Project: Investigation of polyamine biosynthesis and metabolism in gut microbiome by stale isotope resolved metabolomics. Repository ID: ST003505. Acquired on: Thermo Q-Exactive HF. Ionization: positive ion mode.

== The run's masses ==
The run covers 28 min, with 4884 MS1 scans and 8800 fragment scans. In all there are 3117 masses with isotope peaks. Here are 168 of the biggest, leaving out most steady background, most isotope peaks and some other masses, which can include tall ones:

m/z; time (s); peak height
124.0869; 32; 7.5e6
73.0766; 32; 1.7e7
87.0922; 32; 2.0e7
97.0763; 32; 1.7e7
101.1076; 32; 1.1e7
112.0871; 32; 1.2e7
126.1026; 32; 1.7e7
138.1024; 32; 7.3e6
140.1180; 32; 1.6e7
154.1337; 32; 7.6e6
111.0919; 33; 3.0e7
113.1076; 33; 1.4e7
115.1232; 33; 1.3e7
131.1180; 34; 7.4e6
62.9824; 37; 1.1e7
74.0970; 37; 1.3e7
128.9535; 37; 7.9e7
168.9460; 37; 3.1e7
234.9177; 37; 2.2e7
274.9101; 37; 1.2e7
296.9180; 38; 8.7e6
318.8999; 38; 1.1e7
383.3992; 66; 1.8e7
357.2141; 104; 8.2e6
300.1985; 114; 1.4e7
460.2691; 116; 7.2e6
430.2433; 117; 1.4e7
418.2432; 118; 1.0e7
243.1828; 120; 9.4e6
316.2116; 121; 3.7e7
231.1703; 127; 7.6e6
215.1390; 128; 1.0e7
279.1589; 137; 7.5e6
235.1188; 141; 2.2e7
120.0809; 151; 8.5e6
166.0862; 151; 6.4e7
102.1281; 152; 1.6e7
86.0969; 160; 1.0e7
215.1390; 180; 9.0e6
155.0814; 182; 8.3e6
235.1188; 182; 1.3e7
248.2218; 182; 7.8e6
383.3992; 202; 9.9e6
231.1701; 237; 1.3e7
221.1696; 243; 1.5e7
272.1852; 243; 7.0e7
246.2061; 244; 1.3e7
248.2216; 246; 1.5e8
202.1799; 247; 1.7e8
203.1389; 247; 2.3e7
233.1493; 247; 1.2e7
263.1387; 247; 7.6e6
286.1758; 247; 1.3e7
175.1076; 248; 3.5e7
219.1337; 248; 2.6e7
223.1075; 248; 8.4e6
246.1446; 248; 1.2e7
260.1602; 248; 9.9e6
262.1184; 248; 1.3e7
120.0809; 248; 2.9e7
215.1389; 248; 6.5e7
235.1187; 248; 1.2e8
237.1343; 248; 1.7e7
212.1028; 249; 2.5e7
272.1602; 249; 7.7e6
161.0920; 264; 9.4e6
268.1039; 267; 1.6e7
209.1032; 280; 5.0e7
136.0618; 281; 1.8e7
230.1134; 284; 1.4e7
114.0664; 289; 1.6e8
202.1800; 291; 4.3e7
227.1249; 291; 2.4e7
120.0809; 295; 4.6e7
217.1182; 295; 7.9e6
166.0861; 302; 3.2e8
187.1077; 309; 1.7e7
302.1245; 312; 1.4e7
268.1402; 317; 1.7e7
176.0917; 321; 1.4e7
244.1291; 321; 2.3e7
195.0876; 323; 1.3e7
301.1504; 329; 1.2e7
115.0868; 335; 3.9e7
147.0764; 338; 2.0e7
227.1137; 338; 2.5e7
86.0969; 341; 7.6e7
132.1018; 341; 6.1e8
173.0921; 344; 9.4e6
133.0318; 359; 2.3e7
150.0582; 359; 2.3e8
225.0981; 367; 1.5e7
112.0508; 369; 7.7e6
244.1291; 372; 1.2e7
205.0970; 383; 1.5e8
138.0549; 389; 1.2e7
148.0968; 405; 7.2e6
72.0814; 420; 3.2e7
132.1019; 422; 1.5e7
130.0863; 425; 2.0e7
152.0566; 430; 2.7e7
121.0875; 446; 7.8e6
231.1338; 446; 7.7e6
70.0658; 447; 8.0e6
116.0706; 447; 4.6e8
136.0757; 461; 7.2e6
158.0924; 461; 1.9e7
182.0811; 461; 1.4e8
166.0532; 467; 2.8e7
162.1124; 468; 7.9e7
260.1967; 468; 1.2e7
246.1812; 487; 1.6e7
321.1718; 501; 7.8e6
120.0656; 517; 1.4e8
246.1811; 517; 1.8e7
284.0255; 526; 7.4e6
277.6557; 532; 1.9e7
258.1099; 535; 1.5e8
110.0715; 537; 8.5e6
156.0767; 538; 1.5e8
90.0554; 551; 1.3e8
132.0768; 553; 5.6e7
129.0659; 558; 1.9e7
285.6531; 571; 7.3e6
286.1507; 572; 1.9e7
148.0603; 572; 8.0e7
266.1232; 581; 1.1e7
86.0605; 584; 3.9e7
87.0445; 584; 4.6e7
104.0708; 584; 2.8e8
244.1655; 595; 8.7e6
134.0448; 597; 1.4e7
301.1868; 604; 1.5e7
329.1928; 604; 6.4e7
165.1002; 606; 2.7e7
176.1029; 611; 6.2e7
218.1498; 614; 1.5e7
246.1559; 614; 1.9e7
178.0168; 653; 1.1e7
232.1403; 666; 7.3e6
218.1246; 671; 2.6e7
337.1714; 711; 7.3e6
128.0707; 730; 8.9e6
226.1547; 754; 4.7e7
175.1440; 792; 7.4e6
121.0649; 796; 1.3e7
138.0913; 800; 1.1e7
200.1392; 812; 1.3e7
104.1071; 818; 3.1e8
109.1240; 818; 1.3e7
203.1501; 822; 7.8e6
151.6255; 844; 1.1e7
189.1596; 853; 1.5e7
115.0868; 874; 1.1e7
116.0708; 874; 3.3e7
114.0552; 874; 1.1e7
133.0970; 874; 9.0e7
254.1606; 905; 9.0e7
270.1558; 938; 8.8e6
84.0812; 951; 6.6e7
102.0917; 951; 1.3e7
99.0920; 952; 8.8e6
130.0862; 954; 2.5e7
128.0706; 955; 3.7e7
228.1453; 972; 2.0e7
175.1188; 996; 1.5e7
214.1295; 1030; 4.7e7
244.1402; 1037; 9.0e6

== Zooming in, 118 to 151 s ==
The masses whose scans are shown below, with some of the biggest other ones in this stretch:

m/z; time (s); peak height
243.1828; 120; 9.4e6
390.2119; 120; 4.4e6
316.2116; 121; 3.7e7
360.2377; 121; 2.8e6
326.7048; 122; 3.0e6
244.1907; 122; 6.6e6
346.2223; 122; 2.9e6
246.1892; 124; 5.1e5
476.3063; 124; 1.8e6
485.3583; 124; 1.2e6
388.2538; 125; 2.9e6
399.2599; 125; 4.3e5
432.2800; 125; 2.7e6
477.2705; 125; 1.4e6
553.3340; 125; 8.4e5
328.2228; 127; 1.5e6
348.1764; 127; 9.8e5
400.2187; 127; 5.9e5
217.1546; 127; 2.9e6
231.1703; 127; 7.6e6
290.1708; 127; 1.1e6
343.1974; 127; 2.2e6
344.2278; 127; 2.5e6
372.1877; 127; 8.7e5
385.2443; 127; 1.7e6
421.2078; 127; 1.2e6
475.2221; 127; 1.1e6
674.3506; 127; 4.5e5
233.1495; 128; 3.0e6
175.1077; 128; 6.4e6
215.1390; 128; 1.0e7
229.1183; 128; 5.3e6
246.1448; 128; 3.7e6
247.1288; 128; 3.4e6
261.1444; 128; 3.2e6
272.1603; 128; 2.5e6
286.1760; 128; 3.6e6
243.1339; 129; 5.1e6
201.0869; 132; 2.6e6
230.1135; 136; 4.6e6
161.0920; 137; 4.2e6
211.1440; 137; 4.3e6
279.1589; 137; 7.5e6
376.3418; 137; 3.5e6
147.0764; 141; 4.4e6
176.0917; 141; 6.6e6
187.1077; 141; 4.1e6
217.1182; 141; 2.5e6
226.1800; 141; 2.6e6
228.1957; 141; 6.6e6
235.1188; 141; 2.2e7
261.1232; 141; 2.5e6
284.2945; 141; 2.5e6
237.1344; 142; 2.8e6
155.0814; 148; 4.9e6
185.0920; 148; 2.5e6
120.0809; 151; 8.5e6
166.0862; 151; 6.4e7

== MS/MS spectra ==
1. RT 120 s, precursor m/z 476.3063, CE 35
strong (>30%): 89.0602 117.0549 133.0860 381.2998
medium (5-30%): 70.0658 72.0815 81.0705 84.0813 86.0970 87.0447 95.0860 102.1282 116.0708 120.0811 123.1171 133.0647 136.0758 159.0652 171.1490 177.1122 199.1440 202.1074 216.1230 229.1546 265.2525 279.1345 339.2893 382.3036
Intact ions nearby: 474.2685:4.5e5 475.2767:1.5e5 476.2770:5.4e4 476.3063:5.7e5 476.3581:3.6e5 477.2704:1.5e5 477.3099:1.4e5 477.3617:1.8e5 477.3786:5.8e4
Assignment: Ion formula probably C20H46NO11+.
Peak assignments: m/z 81.0705 C6H9+; m/z 87.0447 C4H7O2+; m/z 89.0602 C4H9O2+; m/z 95.0860 C7H11+; m/z 117.0549 C5H9O3+; m/z 123.1171 C9H15+; m/z 133.0647 C9H9O+; m/z 133.0860 C6H13O3+; m/z 159.0652 C7H11O4+; m/z 177.1122 C8H17O4+; m/z 202.1074 C9H16NO4+; m/z 216.1230 C10H18NO4+; m/z 265.2525 C18H33O+

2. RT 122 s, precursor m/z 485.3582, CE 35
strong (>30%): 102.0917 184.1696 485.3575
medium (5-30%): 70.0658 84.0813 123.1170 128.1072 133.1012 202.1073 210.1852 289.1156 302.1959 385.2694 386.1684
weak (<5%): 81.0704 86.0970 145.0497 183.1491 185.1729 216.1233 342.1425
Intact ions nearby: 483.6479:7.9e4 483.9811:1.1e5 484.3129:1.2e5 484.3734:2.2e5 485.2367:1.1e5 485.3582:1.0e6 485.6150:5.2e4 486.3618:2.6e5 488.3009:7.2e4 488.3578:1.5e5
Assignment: C26H49N2O6+; most likely C26H48N2O6 as [M+H]+. No structure assigned.
Peak assignments: m/z 70.0658 C4H8N+; m/z 81.0704 C6H9+; m/z 84.0813 C5H10N+; m/z 86.0970 C5H12N+; m/z 102.0917 C5H12NO+; m/z 123.1170 C9H15+; m/z 128.1072 C7H14NO+; m/z 133.1012 C10H13+; m/z 184.1696 C11H22NO+; m/z 202.1073 C9H16NO4+; m/z 210.1852 C13H24NO+; m/z 216.1233 C10H18NO4+; m/z 485.3575 C26H49N2O6+ precursor
Chance of each structure for C26H48N2O6 [M+H]+: CC1(C)CC(OC(=O)CCC(=O)OC2CC(C)(C)N(CCO)C(C)(C)C2)CC(C)(C)N1CCO 49%; CCON1C(C)(C)CC(OC(=O)CCC(=O)OC2CC(C)(C)N(OCC)C(C)(C)C2)CC1(C)C 5%; something else 46%

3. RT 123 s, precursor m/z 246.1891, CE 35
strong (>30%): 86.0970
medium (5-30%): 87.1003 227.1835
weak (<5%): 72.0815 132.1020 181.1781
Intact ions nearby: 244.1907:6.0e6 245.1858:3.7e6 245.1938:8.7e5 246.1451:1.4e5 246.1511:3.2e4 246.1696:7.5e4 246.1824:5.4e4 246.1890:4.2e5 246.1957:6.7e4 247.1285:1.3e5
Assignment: C12H25N2O3+; most likely C12H24N2O3 as [M+H]+. No structure assigned. What was isolated is the M+1 isotope of that ion.

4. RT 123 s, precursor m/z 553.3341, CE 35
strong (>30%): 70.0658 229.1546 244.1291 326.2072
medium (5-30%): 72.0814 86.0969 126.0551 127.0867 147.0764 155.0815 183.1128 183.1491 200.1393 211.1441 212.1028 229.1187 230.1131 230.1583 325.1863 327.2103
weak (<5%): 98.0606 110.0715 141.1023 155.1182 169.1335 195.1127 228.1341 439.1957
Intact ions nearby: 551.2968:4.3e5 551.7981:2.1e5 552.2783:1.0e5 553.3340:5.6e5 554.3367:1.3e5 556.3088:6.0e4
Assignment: C26H45N6O7+; most likely C26H44N6O7 as [M+H]+. No structure assigned.
Peak assignments: m/z 70.0658 C4H8N+; m/z 72.0814 C4H10N+; m/z 86.0969 C5H12N+; m/z 98.0606 C5H8NO+; m/z 126.0551 C6H8NO2+; m/z 127.0867 C6H11N2O+; m/z 141.1023 C7H13N2O+; m/z 147.0764 C5H11N2O3+; m/z 155.0815 C7H11N2O2+; m/z 155.1182 C8H15N2O+; m/z 183.1128 C9H15N2O2+; m/z 183.1491 C10H19N2O+; m/z 195.1127 C10H15N2O2+; m/z 200.1393 C9H18N3O2+; m/z 211.1441 C11H19N2O2+; m/z 212.1028 C9H14N3O3+; m/z 228.1341 C10H18N3O3+; m/z 229.1187 C10H17N2O4+; m/z 229.1546 C11H21N2O3+; m/z 244.1291 C10H18N3O4+; m/z 326.2072 C14H26N6O3+•; m/z 439.1957 C18H27N6O7+

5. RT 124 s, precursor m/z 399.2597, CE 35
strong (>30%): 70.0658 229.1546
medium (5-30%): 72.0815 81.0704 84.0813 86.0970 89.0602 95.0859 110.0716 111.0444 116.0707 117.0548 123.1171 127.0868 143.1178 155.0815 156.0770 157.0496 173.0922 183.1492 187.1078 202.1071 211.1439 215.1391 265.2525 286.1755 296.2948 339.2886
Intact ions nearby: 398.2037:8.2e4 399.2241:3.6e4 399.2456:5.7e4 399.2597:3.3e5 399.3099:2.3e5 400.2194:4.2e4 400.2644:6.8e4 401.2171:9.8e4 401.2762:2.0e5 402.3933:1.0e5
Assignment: C19H35N4O5+; most likely C19H34N4O5 as [M+H]+. No structure assigned.
Peak assignments: m/z 70.0658 C4H8N+; m/z 72.0815 C4H10N+; m/z 81.0704 C6H9+; m/z 84.0813 C5H10N+; m/z 86.0970 C5H12N+; m/z 95.0859 C7H11+; m/z 110.0716 C5H8N3+; m/z 111.0444 C6H7O2+; m/z 116.0707 C5H10NO2+; m/z 117.0548 C5H9O3+; m/z 123.1171 C9H15+; m/z 127.0868 C6H11N2O+; m/z 143.1178 C7H15N2O+; m/z 155.0815 C7H11N2O2+; m/z 156.0770 C6H10N3O2+; m/z 157.0496 C7H9O4+; m/z 173.0922 C7H13N2O3+; m/z 183.1492 C10H19N2O+; m/z 187.1078 C8H15N2O3+; m/z 202.1071 C9H16NO4+; m/z 211.1439 C11H19N2O2+; m/z 215.1391 C10H19N2O3+; m/z 229.1546 C11H21N2O3+

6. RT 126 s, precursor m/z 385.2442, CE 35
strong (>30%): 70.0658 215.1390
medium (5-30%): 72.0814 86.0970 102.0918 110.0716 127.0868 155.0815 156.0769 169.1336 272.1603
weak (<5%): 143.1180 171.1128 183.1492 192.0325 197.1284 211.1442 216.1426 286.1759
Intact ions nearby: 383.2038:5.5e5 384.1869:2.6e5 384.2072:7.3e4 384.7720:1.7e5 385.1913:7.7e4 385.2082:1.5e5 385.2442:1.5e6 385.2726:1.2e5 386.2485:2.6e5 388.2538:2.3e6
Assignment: C18H33N4O5+; most likely C18H32N4O5 as [M+H]+. No structure assigned.
Peak assignments: m/z 70.0658 C4H8N+; m/z 72.0814 C4H10N+; m/z 86.0970 C5H12N+; m/z 102.0918 C5H12NO+; m/z 110.0716 C5H8N3+; m/z 127.0868 C6H11N2O+; m/z 155.0815 C7H11N2O2+; m/z 156.0769 C6H10N3O2+; m/z 169.1336 C9H17N2O+; m/z 171.1128 C8H15N2O2+; m/z 183.1492 C10H19N2O+; m/z 215.1390 C10H19N2O3+; m/z 272.1603 C12H22N3O4+; m/z 286.1759 C13H24N3O4+ (C5H9NO lost)
Chance of each structure for C18H32N4O5 [M+H]+: CC(C)CC(N)C(=O)NCC(=O)N1CCCC1C(=O)NC(C(=O)O)C(C)C (in silico) 11%; CCC(C)C(N)C(=O)NCC(=O)N1CCCC1C(=O)NC(C(=O)O)C(C)C (in silico) 9%; something else 80%

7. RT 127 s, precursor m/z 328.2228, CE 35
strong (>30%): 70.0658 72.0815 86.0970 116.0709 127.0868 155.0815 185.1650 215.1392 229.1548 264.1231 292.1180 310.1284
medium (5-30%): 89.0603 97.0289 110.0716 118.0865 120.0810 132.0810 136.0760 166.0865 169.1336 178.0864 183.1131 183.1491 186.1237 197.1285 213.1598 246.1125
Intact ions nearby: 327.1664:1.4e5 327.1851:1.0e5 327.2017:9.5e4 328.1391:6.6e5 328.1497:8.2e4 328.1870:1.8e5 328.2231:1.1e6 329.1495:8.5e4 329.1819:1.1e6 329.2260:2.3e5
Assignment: C16H30N3O4+; most likely C16H29N3O4 as [M+H]+. No structure assigned.
Peak assignments: m/z 70.0658 C4H8N+; m/z 72.0815 C4H10N+; m/z 86.0970 C5H12N+; m/z 97.0289 C5H5O2+; m/z 110.0716 C5H8N3+; m/z 116.0709 C5H10NO2+; m/z 118.0865 C5H12NO2+; m/z 120.0810 C8H10N+; m/z 127.0868 C6H11N2O+; m/z 132.0810 C9H10N+; m/z 136.0760 C8H10NO+; m/z 155.0815 C7H11N2O2+; m/z 166.0865 C9H12NO2+; m/z 169.1336 C9H17N2O+; m/z 178.0864 C10H12NO2+; m/z 183.1131 C9H15N2O2+; m/z 183.1491 C10H19N2O+; m/z 185.1650 C10H21N2O+; m/z 186.1237 C8H16N3O2+; m/z 197.1285 C10H17N2O2+; m/z 213.1598 C11H21N2O2+; m/z 215.1392 C10H19N2O3+; m/z 229.1548 C11H21N2O3+ (C5H9NO lost)

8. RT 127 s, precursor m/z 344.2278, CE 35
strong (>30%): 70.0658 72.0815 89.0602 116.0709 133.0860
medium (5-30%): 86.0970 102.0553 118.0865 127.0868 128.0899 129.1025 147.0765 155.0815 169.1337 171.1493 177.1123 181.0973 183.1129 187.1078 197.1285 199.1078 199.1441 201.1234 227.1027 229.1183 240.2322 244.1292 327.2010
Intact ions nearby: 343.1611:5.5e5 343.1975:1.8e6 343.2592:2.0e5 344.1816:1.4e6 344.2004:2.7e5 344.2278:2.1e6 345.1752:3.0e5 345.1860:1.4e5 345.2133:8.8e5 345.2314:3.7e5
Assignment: Ion formula probably C14H34NO8+.
Peak assignments: m/z 89.0602 C4H9O2+; m/z 133.0860 C6H13O3+; m/z 177.1123 C8H17O4+

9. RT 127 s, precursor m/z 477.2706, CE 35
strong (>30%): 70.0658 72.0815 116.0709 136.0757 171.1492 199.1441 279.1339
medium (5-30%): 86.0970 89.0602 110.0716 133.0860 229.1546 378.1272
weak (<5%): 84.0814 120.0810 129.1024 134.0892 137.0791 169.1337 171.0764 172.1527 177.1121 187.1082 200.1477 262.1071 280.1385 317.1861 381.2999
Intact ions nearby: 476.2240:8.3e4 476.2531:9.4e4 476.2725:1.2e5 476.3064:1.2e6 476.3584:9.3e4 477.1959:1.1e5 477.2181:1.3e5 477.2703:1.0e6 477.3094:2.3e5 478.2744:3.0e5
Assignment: C24H37N4O6+; most likely C24H36N4O6 as [M+H]+. No structure assigned.
Peak assignments: m/z 70.0658 C4H8N+; m/z 72.0815 C4H10N+; m/z 86.0970 C5H12N+; m/z 110.0716 C5H8N3+; m/z 116.0709 C5H10NO2+; m/z 120.0810 C8H10N+; m/z 129.1024 C6H13N2O+; m/z 136.0757 C8H10NO+; m/z 169.1337 C9H17N2O+; m/z 171.1492 C9H19N2O+; m/z 199.1441 C10H19N2O2+; m/z 229.1546 C11H21N2O3+; m/z 279.1339 C14H19N2O4+; m/z 317.1861 C18H25N2O3+
Chance of each structure for C24H36N4O6 [M+H]+: CC(C)C(N)C(=O)NC(C(=O)NC(Cc1ccc(O)cc1)C(=O)N1CCCC1C(=O)O)C(C)C (in silico) 19%; something else 81%

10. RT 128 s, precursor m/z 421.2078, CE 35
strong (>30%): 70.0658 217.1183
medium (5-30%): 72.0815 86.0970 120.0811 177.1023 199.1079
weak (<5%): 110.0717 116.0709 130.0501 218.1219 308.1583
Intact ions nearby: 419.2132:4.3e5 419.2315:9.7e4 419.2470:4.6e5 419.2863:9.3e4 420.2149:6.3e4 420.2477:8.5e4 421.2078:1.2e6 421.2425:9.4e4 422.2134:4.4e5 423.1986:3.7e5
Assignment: C20H29N4O6+; most likely C20H28N4O6 as [M+H]+. No structure assigned.
Peak assignments: m/z 70.0658 C4H8N+; m/z 72.0815 C4H10N+; m/z 86.0970 C5H12N+; m/z 110.0717 C5H8N3+; m/z 120.0811 C8H10N+; m/z 177.1023 C10H13N2O+; m/z 199.1079 C9H15N2O3+; m/z 217.1183 C9H17N2O4+
Chance of each structure for C20H28N4O6 [M+H]+: CC(O)C(NC(=O)C1CCCN1C(=O)C(Cc1ccccc1)NC(=O)CN)C(=O)O (in silico) 20%; something else 80%

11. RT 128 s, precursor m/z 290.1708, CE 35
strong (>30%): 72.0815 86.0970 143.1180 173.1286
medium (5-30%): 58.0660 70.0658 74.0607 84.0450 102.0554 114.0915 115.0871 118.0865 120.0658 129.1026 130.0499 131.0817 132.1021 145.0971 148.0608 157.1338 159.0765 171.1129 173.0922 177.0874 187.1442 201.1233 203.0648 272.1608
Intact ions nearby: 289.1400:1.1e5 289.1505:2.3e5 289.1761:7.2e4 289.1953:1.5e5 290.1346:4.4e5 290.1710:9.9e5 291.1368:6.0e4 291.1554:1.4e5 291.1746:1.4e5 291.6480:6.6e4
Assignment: C12H24N3O5+; most likely C12H23N3O5 as [M+H]+. No structure assigned.
Peak assignments: m/z 58.0660 C3H8N+; m/z 70.0658 C4H8N+; m/z 72.0815 C4H10N+; m/z 74.0607 C3H8NO+; m/z 84.0450 C4H6NO+; m/z 86.0970 C5H12N+; m/z 102.0554 C4H8NO2+; m/z 114.0915 C6H12NO+; m/z 115.0871 C5H11N2O+; m/z 118.0865 C5H12NO2+; m/z 120.0658 C4H10NO3+; m/z 129.1026 C6H13N2O+; m/z 130.0499 C5H8NO3+; m/z 131.0817 C5H11N2O2+; m/z 132.1021 C6H14NO2+; m/z 143.1180 C7H15N2O+; m/z 145.0971 C6H13N2O2+; m/z 148.0608 C5H10NO4+; m/z 157.1338 C8H17N2O+; m/z 159.0765 C6H11N2O3+; m/z 171.1129 C8H15N2O2+; m/z 173.0922 C7H13N2O3+; m/z 173.1286 C8H17N2O2+; m/z 177.0874 C6H13N2O4+; m/z 187.1442 C9H19N2O2+; m/z 201.1233 C9H17N2O3+ (C3H7NO2 lost); m/z 272.1608 C12H22N3O4+ (H2O lost)
Chance of each structure for C12H23N3O5 [M+H]+: Gly-Thr-Ile, CCC(C)C(NC(=O)C(NC(=O)CN)C(C)O)C(=O)O 8%; Ser-Ala-Ile, CCC(C)C(NC(=O)C(C)NC(=O)C(N)CO)C(=O)O 4%; Gly-Ile-Thr, CCC(C)C(NC(=O)CN)C(=O)NC(C(=O)O)C(C)O 4%; something else 84%

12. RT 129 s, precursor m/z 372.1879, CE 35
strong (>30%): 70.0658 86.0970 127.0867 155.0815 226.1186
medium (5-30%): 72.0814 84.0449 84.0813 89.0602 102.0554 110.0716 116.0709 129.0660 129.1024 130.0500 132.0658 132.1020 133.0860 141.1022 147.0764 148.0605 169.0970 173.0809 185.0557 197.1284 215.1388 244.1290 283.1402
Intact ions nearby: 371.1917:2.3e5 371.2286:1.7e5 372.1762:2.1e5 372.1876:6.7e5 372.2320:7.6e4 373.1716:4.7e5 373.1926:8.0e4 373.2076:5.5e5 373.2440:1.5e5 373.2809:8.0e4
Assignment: Elutes with scan 7, and the two masses fit one molecule, C16H29N3O4, as [M+H]+ there and [M+2Na-H]+ here. Without that clue: C15H26N5O6+; most likely C15H25N5O6 as [M+H]+. No structure assigned.
Peak assignments: m/z 70.0658 C4H8N+; m/z 72.0814 C4H10N+; m/z 84.0449 C4H6NO+; m/z 84.0813 C5H10N+; m/z 86.0970 C5H12N+; m/z 89.0602 C4H9O2+; m/z 102.0554 C4H8NO2+; m/z 110.0716 C5H8N3+; m/z 116.0709 C5H10NO2+; m/z 127.0867 C6H11N2O+; m/z 129.0660 C5H9N2O2+; m/z 129.1024 C6H13N2O+; m/z 130.0500 C5H8NO3+; m/z 132.0658 C5H10NO3+; m/z 132.1020 C6H14NO2+; m/z 133.0860 C6H13O3+; m/z 141.1022 C7H13N2O+; m/z 147.0764 C5H11N2O3+; m/z 148.0605 C5H10NO4+; m/z 155.0815 C7H11N2O2+; m/z 169.0970 C8H13N2O2+; m/z 173.0809 C8H13O4+; m/z 185.0557 C7H9N2O4+; m/z 197.1284 C10H17N2O2+; m/z 215.1388 C10H19N2O3+; m/z 226.1186 C10H16N3O3+; m/z 244.1290 C10H18N3O4+; m/z 283.1402 C12H19N4O4+ (C3H7NO2 lost)

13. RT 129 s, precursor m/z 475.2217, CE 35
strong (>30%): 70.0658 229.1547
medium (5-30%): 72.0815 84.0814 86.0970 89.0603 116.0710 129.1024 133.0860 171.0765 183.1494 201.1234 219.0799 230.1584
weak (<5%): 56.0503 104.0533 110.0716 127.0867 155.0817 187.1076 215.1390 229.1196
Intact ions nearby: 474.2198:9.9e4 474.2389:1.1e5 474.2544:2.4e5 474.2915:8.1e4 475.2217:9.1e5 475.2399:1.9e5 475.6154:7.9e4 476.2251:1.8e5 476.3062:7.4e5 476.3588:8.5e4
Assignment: C20H35N4O7S+; most likely C20H34N4O7S as [M+H]+. No structure assigned.
Peak assignments: m/z 56.0503 C3H6N+; m/z 70.0658 C4H8N+; m/z 72.0815 C4H10N+; m/z 84.0814 C5H10N+; m/z 86.0970 C5H12N+; m/z 89.0603 C4H9O2+; m/z 116.0710 C5H10NO2+; m/z 129.1024 C6H13N2O+; m/z 133.0860 C6H13O3+; m/z 171.0765 C7H11N2O3+; m/z 183.1494 C10H19N2O+; m/z 201.1234 C9H17N2O3+; m/z 219.0799 C8H15N2O3S+; m/z 229.1547 C11H21N2O3+
Chance of each structure for C20H34N4O7S [M+H]+: CCC(C)C(NC(=O)C1CCCN1C(=O)C(CCSC)NC(=O)C(N)CC(=O)O)C(=O)O (in silico) 8%; CSCCC(NC(=O)C(N)CC(=O)O)C(=O)N1CCCC1C(=O)NC(CC(C)C)C(=O)O (in silico) 4%; something else 88%

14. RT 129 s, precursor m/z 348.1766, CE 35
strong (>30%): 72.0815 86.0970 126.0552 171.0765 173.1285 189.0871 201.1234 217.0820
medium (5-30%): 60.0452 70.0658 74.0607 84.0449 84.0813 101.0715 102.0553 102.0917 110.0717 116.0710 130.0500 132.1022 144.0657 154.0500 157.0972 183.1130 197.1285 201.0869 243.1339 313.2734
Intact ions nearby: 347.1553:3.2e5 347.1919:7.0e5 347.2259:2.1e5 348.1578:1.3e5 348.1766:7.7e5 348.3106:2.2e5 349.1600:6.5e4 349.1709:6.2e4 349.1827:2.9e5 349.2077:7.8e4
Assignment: Fragments with one fitting formula: 173.1285 C8H17N2O2+, 171.0765 C7H11N2O3+, 157.0972 C7H13N2O2+, 154.0500 C7H8NO3+, 144.0657 C6H10NO3+, 132.1022 C6H14NO2+, 130.0500 C5H8NO3+, 126.0552 C6H8NO2+, 116.0710 C5H10NO2+, 110.0717 C5H8N3+, 102.0917 C5H12NO+, 102.0553 C4H8NO2+, 101.0715 C4H9N2O+, 86.0970 C5H12N+, 84.0813 C5H10N+, 84.0449 C4H6NO+, 74.0607 C3H8NO+, 72.0815 C4H10N+, 70.0658 C4H8N+. Commonly read as 86.0970 (leucine or isoleucine immonium), 84.0449 (glutamate or glutamine fragment), 70.0658 (proline immonium), though other structures fit. No formula scored well. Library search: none.

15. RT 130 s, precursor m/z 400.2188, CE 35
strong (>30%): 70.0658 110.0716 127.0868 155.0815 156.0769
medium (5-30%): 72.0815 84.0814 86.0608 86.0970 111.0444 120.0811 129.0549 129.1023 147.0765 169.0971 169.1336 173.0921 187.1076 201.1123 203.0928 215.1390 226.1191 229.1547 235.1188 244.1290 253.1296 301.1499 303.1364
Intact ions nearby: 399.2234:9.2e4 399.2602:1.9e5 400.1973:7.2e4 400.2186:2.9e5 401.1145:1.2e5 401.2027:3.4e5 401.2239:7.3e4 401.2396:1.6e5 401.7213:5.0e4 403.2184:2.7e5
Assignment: C17H30N5O6+; most likely C17H29N5O6 as [M+H]+. No structure assigned.
Peak assignments: m/z 70.0658 C4H8N+; m/z 72.0815 C4H10N+; m/z 84.0814 C5H10N+; m/z 86.0608 C4H8NO+; m/z 86.0970 C5H12N+; m/z 110.0716 C5H8N3+; m/z 111.0444 C6H7O2+; m/z 120.0811 C8H10N+; m/z 127.0868 C6H11N2O+; m/z 129.0549 C6H9O3+; m/z 129.1023 C6H13N2O+; m/z 147.0765 C5H11N2O3+; m/z 155.0815 C7H11N2O2+; m/z 156.0769 C6H10N3O2+; m/z 169.0971 C8H13N2O2+; m/z 169.1336 C9H17N2O+; m/z 173.0921 C7H13N2O3+; m/z 187.1076 C8H15N2O3+; m/z 201.1123 C10H17O4+; m/z 215.1390 C10H19N2O3+; m/z 226.1191 C10H16N3O3+; m/z 229.1547 C11H21N2O3+; m/z 244.1290 C10H18N3O4+; m/z 253.1296 C11H17N4O3+

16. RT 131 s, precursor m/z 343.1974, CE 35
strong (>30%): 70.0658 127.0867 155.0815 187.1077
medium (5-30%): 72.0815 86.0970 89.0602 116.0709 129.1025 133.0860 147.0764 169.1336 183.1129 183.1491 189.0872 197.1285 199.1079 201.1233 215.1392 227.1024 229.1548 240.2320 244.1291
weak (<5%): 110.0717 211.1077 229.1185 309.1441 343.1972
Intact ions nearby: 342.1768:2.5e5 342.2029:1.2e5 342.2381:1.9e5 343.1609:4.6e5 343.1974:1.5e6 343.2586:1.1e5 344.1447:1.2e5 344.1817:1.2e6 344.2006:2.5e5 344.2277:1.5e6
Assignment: C15H27N4O5+; most likely C15H26N4O5 as [M+H]+. No structure assigned. Likely class: Polypeptides.
Peak assignments: m/z 70.0658 C4H8N+; m/z 72.0815 C4H10N+; m/z 86.0970 C5H12N+; m/z 89.0602 C4H9O2+; m/z 110.0717 C5H8N3+; m/z 116.0709 C5H10NO2+; m/z 127.0867 C6H11N2O+; m/z 129.1025 C6H13N2O+; m/z 133.0860 C6H13O3+; m/z 147.0764 C5H11N2O3+; m/z 155.0815 C7H11N2O2+; m/z 169.1336 C9H17N2O+; m/z 183.1129 C9H15N2O2+; m/z 183.1491 C10H19N2O+; m/z 187.1077 C8H15N2O3+; m/z 189.0872 C7H13N2O4+; m/z 197.1285 C10H17N2O2+; m/z 199.1079 C9H15N2O3+; m/z 201.1233 C9H17N2O3+; m/z 211.1077 C10H15N2O3+; m/z 215.1392 C10H19N2O3+; m/z 227.1024 C10H15N2O4+; m/z 229.1185 C10H17N2O4+; m/z 229.1548 C11H21N2O3+; m/z 244.1291 C10H18N3O4+ (C5H9NO lost); m/z 343.1972 C15H27N4O5+ precursor
Chance of each structure for C15H26N4O5 [M+H]+: CC(NC(=O)C1CCCN1C(=O)CNC(=O)C(N)C(C)C)C(=O)O (in silico) 23%; something else 77%

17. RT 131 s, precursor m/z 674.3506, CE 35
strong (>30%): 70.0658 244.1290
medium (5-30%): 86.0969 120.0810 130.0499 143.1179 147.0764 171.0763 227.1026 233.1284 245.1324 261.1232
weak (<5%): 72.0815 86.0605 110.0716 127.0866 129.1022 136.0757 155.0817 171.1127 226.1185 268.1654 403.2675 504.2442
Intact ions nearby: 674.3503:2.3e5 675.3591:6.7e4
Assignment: Tentatively CC(N)C(=O)NC(C(=O)N1CCCC1C(=O)NC(Cc1ccc(O)cc1)C(=O)N1CCCC1C(=O)NC(CCC(N)=O)C(=O)O)C(C)C or a related isomer (C32H47N7O9, [M+H]+).
Peak assignments: m/z 70.0658 C4H8N+; m/z 72.0815 C4H10N+; m/z 86.0969 C5H12N+; m/z 120.0810 C8H10N+; m/z 127.0866 C6H11N2O+; m/z 129.1022 C6H13N2O+; m/z 130.0499 C5H8NO3+; m/z 136.0757 C8H10NO+; m/z 143.1179 C7H15N2O+; m/z 147.0764 C5H11N2O3+; m/z 171.0763 C7H11N2O3+; m/z 226.1185 C10H16N3O3+; m/z 227.1026 C10H15N2O4+; m/z 233.1284 C13H17N2O2+; m/z 244.1290 C10H18N3O4+; m/z 261.1232 C14H17N2O3+

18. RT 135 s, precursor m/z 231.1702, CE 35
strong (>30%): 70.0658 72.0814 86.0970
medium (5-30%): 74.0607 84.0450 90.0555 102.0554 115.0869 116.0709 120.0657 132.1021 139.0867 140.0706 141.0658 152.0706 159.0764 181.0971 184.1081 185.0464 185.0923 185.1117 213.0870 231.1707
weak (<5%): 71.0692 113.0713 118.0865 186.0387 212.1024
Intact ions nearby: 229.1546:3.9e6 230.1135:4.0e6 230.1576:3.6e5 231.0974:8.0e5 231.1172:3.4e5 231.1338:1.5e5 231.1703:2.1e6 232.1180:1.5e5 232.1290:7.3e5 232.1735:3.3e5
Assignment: C11H23N2O3+; most likely C11H22N2O3 as [M+H]+. No structure assigned.
Peak assignments: m/z 70.0658 C4H8N+; m/z 72.0814 C4H10N+; m/z 74.0607 C3H8NO+; m/z 84.0450 C4H6NO+; m/z 86.0970 C5H12N+; m/z 90.0555 C3H8NO2+; m/z 102.0554 C4H8NO2+; m/z 113.0713 C5H9N2O+; m/z 115.0869 C5H11N2O+; m/z 116.0709 C5H10NO2+; m/z 118.0865 C5H12NO2+; m/z 120.0657 C4H10NO3+; m/z 132.1021 C6H14NO2+ (C5H9NO lost); m/z 159.0764 C6H11N2O3+ (C5H12 lost); m/z 231.1707 C11H23N2O3+ precursor

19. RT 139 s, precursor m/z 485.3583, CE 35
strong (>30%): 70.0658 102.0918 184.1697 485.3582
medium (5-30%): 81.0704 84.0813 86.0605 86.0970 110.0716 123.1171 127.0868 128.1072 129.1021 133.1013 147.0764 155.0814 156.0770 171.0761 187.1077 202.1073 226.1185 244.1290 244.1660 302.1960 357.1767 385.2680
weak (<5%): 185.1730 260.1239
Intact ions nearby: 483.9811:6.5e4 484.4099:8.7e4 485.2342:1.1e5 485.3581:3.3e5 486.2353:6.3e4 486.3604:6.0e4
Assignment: Ion formula probably C26H49N2O6+.
Peak assignments: m/z 70.0658 C4H8N+; m/z 81.0704 C6H9+; m/z 84.0813 C5H10N+; m/z 86.0605 C4H8NO+; m/z 86.0970 C5H12N+; m/z 102.0918 C5H12NO+; m/z 123.1171 C9H15+; m/z 127.0868 C6H11N2O+; m/z 128.1072 C7H14NO+; m/z 129.1021 C6H13N2O+; m/z 133.1013 C10H13+; m/z 147.0764 C5H11N2O3+; m/z 155.0814 C7H11N2O2+; m/z 171.0761 C7H11N2O3+; m/z 184.1697 C11H22NO+; m/z 187.1077 C8H15N2O3+; m/z 202.1073 C9H16NO4+; m/z 302.1960 C15H28NO5+; m/z 485.3582 C26H49N2O6+ precursor
Chance of each structure for C26H48N2O6 [M+H]+: CCON1C(C)(C)CC(OC(=O)CCC(=O)OC2CC(C)(C)N(OCC)C(C)(C)C2)CC1(C)C 19%; CC1(C)CC(OC(=O)CCC(=O)OC2CC(C)(C)N(CCO)C(C)(C)C2)CC(C)(C)N1CCO 15%; CC(O)N1C(C)(C)CC(OC(=O)CCC(=O)OC2CC(C)(C)N(C(C)O)C(C)(C)C2)CC1(C)C 4%; something else 62%

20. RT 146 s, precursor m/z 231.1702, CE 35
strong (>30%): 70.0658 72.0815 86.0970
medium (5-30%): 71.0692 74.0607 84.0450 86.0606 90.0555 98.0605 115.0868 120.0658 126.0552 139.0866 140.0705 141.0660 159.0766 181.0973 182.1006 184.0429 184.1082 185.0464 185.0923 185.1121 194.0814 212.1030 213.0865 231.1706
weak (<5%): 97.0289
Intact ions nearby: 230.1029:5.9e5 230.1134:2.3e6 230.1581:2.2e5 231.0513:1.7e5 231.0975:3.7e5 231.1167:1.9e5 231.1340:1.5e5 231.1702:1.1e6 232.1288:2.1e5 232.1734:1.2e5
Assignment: Ion formula C11H23N2O3+; adduct and structure open.
Peak assignments: m/z 70.0658 C4H8N+; m/z 72.0815 C4H10N+; m/z 74.0607 C3H8NO+; m/z 84.0450 C4H6NO+; m/z 86.0606 C4H8NO+; m/z 86.0970 C5H12N+; m/z 90.0555 C3H8NO2+; m/z 97.0289 C5H5O2+; m/z 98.0605 C5H8NO+; m/z 115.0868 C5H11N2O+; m/z 120.0658 C4H10NO3+; m/z 126.0552 C6H8NO2+; m/z 159.0766 C6H11N2O3+ (C5H12 lost); m/z 231.1706 C11H23N2O3+ precursor
Chance of each structure for C11H22N2O3 [M+H]+: Leucylvaline, CC(C)CC(N)C(=O)NC(C(=O)O)C(C)C 4%; Valylleucine, CC(C)CC(NC(=O)C(N)C(C)C)C(=O)O 4%; H-Ile-Val-OH, CCC(C)C(N)C(=O)NC(C(=O)O)C(C)C 4%; something else 88%

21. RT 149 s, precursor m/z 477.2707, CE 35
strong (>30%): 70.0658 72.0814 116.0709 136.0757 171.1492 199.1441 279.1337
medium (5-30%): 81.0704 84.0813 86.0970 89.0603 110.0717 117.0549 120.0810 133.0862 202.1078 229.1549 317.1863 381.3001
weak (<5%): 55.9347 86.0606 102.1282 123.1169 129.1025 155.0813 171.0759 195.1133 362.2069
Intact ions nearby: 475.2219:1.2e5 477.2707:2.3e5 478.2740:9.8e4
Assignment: C24H37N4O6+; most likely C24H36N4O6 as [M+H]+. No structure assigned. Likely class: Polypeptides.
Peak assignments: m/z 70.0658 C4H8N+; m/z 72.0814 C4H10N+; m/z 81.0704 C6H9+; m/z 84.0813 C5H10N+; m/z 86.0606 C4H8NO+; m/z 86.0970 C5H12N+; m/z 102.1282 C6H16N+; m/z 110.0717 C5H8N3+; m/z 116.0709 C5H10NO2+; m/z 117.0549 C5H9O3+; m/z 120.0810 C8H10N+; m/z 123.1169 C9H15+; m/z 129.1025 C6H13N2O+; m/z 136.0757 C8H10NO+; m/z 171.0759 C7H11N2O3+; m/z 171.1492 C9H19N2O+; m/z 195.1133 C10H15N2O2+; m/z 199.1441 C10H19N2O2+; m/z 202.1078 C9H16NO4+; m/z 229.1549 C11H21N2O3+; m/z 279.1337 C14H19N2O4+; m/z 317.1863 C18H25N2O3+
Chance of each structure for C24H36N4O6 [M+H]+: CC(C)C(N)C(=O)NC(C(=O)NC(Cc1ccc(O)cc1)C(=O)N1CCCC1C(=O)O)C(C)C (in silico) 19%; something else 81%

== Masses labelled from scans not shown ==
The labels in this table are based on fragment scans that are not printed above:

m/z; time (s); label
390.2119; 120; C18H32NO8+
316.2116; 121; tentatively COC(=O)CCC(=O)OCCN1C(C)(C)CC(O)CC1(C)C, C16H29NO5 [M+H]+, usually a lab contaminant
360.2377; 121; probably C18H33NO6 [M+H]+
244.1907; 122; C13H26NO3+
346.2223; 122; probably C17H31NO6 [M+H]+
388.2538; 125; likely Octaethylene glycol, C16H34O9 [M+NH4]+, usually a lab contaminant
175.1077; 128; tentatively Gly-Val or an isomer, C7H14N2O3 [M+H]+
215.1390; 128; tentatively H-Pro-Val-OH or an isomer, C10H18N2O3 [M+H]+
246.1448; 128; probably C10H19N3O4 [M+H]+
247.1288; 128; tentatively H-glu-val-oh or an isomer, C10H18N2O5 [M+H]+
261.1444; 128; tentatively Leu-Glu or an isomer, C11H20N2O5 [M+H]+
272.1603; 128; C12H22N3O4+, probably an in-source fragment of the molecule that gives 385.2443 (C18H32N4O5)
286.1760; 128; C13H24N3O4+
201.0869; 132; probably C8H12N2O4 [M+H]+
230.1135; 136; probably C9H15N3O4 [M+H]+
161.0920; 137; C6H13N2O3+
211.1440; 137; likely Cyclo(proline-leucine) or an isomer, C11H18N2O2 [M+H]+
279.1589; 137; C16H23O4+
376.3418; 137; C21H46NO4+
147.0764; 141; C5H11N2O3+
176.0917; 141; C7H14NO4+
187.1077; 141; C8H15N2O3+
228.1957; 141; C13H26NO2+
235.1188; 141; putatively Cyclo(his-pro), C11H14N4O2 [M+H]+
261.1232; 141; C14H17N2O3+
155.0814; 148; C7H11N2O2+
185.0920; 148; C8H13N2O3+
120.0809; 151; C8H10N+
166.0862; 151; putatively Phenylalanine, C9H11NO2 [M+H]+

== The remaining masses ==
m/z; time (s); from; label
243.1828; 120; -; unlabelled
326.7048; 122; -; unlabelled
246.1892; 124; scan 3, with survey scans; probably an isotope peak of 244.1907
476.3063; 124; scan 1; tentatively C20H46NO11+, in a PEG-type series, so probably a contaminant
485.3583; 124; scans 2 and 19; probably C26H48N2O6 [M+H]+
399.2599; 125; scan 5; probably C19H34N4O5 [M+H]+
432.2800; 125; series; probably an ethoxylated polymer, one of a series with steps of C2H4O
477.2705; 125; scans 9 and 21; probably C24H36N4O6 [M+H]+
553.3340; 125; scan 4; probably C26H44N6O7 [M+H]+
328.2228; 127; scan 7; probably C16H29N3O4 [M+H]+
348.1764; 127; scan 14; unlabelled
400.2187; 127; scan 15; probably C17H29N5O6 [M+H]+
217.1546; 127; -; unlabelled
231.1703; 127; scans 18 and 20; probably C11H22N2O3 [M+H]+
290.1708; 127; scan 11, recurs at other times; probably C12H23N3O5 [M+H]+ (perhaps background, or a peak's tail)
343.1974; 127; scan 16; probably C15H26N4O5 [M+H]+
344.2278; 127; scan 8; tentatively C14H34NO8+, in a PEG-type series, so probably a contaminant
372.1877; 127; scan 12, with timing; probably C15H25N5O6 [M+H]+, though it may just be [M+2Na-H]+ of the molecule that gives 328.2228 (C16H29N3O4)
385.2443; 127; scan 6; probably C18H32N4O5 [M+H]+
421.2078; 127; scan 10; probably C20H28N4O6 [M+H]+
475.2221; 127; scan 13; probably C20H34N4O7S [M+H]+
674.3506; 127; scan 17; tentatively CC(N)C(=O)NC(C(=O)N1CCCC1C(=O)NC(Cc1ccc(O)cc1)C(=O)N1CCCC1C(=O)NC(CCC(N)=O)C(=O)O)C(C)C or an isomer, C32H47N7O9 [M+H]+
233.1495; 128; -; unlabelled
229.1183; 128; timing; probably [M+H-H2O]+ of the molecule that gives 247.1288 (tentatively H-glu-val-oh or an isomer)
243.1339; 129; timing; probably [M+H-H2O]+ of the molecule that gives 261.1444 (tentatively Leu-Glu or an isomer)
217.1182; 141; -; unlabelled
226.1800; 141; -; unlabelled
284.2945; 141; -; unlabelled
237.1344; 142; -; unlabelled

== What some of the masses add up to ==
- At 127 s, 2 masses probably come from one molecule, C18H32N4O5: 385.2443 [M+H]+ and 272.1603 fragment.
- At 128 s, 2 masses probably come from one molecule, tentatively H-glu-val-oh or an isomer (C10H18N2O5): 247.1288 [M+H]+ and 229.1183 [M+H-H2O]+.
- At 128 s, 2 masses probably come from one molecule, tentatively Leu-Glu or an isomer (C11H20N2O5): 261.1444 [M+H]+ and 243.1339 [M+H-H2O]+.